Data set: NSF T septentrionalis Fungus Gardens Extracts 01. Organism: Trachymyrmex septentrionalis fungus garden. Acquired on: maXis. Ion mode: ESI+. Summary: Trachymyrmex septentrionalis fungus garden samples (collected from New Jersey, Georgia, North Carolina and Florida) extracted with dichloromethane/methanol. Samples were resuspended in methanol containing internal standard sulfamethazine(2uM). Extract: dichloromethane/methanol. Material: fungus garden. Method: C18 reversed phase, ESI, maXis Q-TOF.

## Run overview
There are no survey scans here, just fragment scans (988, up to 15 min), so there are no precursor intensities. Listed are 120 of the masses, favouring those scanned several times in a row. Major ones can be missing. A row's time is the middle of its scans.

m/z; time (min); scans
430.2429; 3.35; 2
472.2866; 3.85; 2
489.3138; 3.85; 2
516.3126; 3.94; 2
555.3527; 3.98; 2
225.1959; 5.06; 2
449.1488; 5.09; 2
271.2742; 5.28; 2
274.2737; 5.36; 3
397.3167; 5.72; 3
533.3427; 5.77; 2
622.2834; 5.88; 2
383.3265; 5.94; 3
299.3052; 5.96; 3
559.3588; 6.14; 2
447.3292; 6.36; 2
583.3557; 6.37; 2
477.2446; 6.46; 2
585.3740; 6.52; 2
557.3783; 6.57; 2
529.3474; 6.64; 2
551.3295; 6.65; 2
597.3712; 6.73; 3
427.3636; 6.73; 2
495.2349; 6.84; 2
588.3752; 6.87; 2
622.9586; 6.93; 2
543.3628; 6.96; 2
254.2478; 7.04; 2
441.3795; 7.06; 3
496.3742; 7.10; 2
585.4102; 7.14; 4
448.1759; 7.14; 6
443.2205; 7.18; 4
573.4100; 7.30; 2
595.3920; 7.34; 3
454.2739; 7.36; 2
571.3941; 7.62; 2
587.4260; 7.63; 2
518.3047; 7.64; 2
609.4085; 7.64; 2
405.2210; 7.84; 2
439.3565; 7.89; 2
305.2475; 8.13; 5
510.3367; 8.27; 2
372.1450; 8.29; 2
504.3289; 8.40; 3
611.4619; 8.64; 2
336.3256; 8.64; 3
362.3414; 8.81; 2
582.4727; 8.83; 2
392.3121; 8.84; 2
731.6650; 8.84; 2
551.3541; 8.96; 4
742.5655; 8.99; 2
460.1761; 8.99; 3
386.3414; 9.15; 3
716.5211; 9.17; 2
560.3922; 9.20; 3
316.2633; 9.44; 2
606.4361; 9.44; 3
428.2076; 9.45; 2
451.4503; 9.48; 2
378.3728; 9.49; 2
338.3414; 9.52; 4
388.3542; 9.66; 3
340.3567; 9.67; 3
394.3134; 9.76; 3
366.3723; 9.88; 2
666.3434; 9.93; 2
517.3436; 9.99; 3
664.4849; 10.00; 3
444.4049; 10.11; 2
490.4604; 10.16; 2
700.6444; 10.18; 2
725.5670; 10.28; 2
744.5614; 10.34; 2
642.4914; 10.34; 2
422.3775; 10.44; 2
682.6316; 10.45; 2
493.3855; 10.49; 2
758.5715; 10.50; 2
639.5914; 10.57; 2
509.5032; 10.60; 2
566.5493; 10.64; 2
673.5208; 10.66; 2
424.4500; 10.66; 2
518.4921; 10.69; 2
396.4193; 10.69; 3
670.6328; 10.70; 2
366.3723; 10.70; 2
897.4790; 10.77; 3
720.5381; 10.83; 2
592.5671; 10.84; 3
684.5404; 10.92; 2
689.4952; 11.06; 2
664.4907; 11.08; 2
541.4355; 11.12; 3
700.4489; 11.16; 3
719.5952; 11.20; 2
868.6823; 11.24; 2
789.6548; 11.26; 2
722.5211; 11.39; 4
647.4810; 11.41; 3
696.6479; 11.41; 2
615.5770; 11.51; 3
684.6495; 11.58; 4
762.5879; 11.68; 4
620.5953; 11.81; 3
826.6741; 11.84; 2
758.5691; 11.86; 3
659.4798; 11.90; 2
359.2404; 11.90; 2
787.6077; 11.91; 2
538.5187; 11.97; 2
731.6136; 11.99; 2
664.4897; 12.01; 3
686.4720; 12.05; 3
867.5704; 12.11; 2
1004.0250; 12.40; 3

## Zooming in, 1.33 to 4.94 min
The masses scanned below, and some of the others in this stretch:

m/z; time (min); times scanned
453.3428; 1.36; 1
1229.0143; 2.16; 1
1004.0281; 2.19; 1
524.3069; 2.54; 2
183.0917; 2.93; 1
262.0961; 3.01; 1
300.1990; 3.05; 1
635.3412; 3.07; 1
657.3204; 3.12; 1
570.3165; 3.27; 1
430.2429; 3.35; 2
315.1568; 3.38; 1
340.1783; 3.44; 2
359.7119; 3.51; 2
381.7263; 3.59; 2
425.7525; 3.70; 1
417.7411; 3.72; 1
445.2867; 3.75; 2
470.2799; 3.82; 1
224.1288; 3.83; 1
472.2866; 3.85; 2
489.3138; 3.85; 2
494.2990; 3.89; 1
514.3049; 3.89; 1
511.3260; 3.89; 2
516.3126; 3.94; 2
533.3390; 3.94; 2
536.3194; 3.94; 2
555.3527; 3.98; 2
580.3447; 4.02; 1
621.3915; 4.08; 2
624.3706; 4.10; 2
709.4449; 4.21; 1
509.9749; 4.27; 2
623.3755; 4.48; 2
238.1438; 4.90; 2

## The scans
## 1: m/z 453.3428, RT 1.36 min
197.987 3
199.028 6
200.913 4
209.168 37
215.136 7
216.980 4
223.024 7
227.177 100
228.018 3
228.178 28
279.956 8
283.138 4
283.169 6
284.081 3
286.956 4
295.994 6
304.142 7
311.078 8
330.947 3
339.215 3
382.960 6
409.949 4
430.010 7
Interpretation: Ion formula probably C24H45N4O4+. This scan alone may not settle the call.

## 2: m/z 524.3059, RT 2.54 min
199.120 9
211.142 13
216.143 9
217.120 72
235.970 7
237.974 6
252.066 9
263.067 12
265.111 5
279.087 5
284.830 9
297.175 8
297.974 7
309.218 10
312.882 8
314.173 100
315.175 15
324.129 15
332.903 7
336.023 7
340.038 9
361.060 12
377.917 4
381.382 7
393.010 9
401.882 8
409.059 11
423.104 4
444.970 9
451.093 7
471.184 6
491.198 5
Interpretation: C25H42N5O7+; most likely C25H41N5O7 as [M+H]+. No structure assigned. This scan alone may not settle the call.
Annotated peaks: 211.142 C9H17N5O+•; 217.120 C12H15N3O+•; 252.066 C15H10NO3+; 297.175 C10H25N4O6+; 309.218 C17H29N2O3+; 324.129 C13H18N5O5+
Ranked candidates for C25H41N5O7 [M+H]+: CCC(C)C(NC(=O)C1CCCN1)C(=O)N1CCCC1C(=O)N1CCCC1C(=O)NC(C(=O)O)C(C)O (in silico) (0.12); CC(C)CC(NC(=O)C1CCCN1)C(=O)N1CCCC1C(=O)N1CCCC1C(=O)NC(C(=O)O)C(C)O (in silico) (0.06); something else (0.82)

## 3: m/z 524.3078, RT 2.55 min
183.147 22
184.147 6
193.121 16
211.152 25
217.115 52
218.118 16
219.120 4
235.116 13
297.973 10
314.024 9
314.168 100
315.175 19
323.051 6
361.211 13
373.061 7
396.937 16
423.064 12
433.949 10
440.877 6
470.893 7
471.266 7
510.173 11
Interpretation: C25H42N5O7+; most likely C25H41N5O7 as [M+H]+. No structure assigned. Class: Polypeptides. This scan alone may not settle the call.
Annotated peaks: 193.121 C10H15N3O+•; 314.168 C9H24N5O7+
Ranked candidates for C25H41N5O7 [M+H]+: CCC(C)C(NC(=O)C1CCCN1)C(=O)N1CCCC1C(=O)N1CCCC1C(=O)NC(C(=O)O)C(C)O (in silico) (0.15); CC(C)CC(NC(=O)C1CCCN1)C(=O)N1CCCC1C(=O)N1CCCC1C(=O)NC(C(=O)O)C(C)O (in silico) (0.07); something else (0.78)

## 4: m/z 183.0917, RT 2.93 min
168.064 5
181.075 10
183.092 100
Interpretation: The ion is C12H11N2+. This scan alone may not settle the call.

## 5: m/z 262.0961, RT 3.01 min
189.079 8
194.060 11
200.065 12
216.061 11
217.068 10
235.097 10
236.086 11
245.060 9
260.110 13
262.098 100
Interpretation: Ion formula probably C16H12N3O+. This scan alone may not settle the call.

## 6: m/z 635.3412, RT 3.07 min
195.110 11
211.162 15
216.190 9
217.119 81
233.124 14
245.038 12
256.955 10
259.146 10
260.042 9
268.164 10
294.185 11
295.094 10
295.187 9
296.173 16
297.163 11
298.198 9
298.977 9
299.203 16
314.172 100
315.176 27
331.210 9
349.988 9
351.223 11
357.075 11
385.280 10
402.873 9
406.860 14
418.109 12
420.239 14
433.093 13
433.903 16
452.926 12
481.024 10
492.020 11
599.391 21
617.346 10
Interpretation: C30H47N6O9+; most likely C30H46N6O9 as [M+H]+. No structure assigned. This scan alone may not settle the call.
Annotated peaks: 217.119 C10H13N6+; 233.124 C8H17N4O4+; 260.042 C10H6N5O4+; 294.185 C20H24NO+; 295.094 C14H11N6O2+; 297.163 C23H21+; 298.198 C11H28N3O6+; 299.203 C9H27N6O5+; 331.210 C13H27N6O4+; 351.223 C14H31N4O6+; 385.280 C19H37N4O4+; 420.239 C23H34NO6+
Ranked candidates for C30H46N6O9 [M+H]+: CC(C)CC(NC(=O)C1CCCN1C(=O)C1CCC(=O)N1)C(=O)N1CCCC1C(=O)N1CCCC1C(=O)NC(C(=O)O)C(C)O (in silico) (0.11); something else (0.89)

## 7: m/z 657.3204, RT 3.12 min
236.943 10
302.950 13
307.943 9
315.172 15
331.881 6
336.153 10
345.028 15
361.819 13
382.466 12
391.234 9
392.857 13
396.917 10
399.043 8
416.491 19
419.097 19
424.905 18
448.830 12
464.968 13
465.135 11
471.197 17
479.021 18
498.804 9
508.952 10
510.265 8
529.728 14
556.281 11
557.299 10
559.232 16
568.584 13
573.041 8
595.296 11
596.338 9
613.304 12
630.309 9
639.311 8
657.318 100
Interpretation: Ion formula probably C30H46N6NaO9+. This ion alone may not settle the call.

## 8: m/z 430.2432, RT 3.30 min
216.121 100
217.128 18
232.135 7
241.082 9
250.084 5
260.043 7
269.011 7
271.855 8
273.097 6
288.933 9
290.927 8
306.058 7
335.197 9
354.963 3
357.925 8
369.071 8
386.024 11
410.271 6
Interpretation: Ion formula probably C21H36NO8+. This scan alone may not settle the call.

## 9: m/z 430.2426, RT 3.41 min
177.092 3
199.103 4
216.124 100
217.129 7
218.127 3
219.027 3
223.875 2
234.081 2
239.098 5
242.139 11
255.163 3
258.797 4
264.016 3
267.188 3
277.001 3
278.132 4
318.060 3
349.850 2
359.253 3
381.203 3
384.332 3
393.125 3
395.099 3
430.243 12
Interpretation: [M+H]+ of C21H35NO8; best candidate, uncertain: COC(=O)CCC(=O)OCCN1C(C)(C)CC(OC(=O)CCC(=O)OC)CC1(C)C. Class: Carboxylic acids and derivatives. This scan alone may not settle the call.
Annotated peaks: 216.124 C10H18NO4+; 242.139 C12H20NO4+; 430.243 C21H36NO8+ (precursor)
Ranked candidates for C21H35NO8 [M+H]+: COC(=O)CCC(=O)OCCN1C(C)(C)CC(OC(=O)CCC(=O)OC)CC1(C)C (0.63); something else (0.37)

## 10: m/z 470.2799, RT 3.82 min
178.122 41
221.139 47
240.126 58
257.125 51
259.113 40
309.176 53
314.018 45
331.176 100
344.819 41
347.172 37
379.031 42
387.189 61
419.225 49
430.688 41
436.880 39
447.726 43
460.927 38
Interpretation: Ion formula probably C30H36N3O2+. This scan alone may not settle the call.

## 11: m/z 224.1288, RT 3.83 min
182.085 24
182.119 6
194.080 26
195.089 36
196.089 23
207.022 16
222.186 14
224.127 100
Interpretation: The ion is C12H18NO3+. This scan alone may not settle the call.

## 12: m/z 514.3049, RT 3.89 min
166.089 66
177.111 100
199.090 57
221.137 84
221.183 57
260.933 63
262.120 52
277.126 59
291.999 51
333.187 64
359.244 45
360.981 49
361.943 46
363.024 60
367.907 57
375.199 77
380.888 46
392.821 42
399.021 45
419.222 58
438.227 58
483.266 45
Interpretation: Ion formula probably C32H40N3O3+. This scan alone may not settle the call.

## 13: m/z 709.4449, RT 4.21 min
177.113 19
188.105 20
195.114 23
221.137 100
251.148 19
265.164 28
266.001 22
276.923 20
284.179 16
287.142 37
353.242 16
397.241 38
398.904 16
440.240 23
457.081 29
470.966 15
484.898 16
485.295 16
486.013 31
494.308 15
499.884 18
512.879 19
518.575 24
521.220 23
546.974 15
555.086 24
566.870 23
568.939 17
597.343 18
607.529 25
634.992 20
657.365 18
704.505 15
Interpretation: Ion formula probably C46H61O6+. Some main peaks are unassigned, so the spectrum may be mixed.

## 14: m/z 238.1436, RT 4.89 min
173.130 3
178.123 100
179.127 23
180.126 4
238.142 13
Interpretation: Ion formula probably C13H20NO3+.
Annotated peaks: 178.123 C11H16NO+; 238.142 C13H20NO3+ (precursor)

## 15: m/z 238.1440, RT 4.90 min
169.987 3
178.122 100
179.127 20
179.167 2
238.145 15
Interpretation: C13H20NO3+; most likely C13H19NO3 as [M+H]+. No structure assigned. This scan alone may not settle the call.
Annotated peaks: 178.122 C11H16NO+; 238.145 C13H20NO3+ (precursor)

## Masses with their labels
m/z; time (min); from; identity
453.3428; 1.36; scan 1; tentatively C24H45N4O4+
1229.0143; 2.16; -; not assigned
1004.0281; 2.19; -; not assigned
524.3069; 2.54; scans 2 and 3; probably C25H41N5O7 [M+H]+
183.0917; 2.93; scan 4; probably C12H11N2+
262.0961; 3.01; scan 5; tentatively C16H12N3O+
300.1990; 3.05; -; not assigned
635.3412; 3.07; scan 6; probably C30H46N6O9 [M+H]+
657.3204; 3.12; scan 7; tentatively C30H46N6NaO9+
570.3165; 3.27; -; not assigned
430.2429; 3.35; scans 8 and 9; tentatively COC(=O)CCC(=O)OCCN1C(C)(C)CC(OC(=O)CCC(=O)OC)CC1(C)C, C21H35NO8 [M+H]+, usually a lab contaminant
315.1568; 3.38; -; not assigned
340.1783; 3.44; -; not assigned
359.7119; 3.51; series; probably an ethoxylated polymer, one of a series with steps of C2H4O
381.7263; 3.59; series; probably an ethoxylated polymer, one of a series with steps of C2H4O
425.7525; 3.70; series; probably an ethoxylated polymer, one of a series with steps of C2H4O
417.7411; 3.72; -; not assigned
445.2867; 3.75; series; probably an ethoxylated polymer, one of a series with steps of C2H4O
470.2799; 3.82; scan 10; tentatively C30H36N3O2+
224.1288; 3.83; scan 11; probably C12H18NO3+
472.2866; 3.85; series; probably an ethoxylated polymer, one of a series with steps of C2H4O
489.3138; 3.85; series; probably an ethoxylated polymer, one of a series with steps of C2H4O
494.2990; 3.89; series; probably an ethoxylated polymer, one of a series with steps of C2H4O
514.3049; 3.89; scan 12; tentatively C32H40N3O3+
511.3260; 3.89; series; probably an ethoxylated polymer, one of a series with steps of C2H4O
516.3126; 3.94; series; probably an ethoxylated polymer, one of a series with steps of C2H4O
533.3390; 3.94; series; probably an ethoxylated polymer, one of a series with steps of C2H4O
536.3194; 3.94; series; probably an ethoxylated polymer, one of a series with steps of C2H4O
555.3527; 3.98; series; probably an ethoxylated polymer, one of a series with steps of C2H4O
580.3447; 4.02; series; probably an ethoxylated polymer, one of a series with steps of C2H4O
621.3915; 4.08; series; probably an ethoxylated polymer, one of a series with steps of C2H4O
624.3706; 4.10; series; probably an ethoxylated polymer, one of a series with steps of C2H4O
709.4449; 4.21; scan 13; tentatively C46H61O6+ (the spectrum may be mixed)
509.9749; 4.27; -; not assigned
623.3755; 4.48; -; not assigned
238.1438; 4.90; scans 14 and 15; probably C13H19NO3 [M+H]+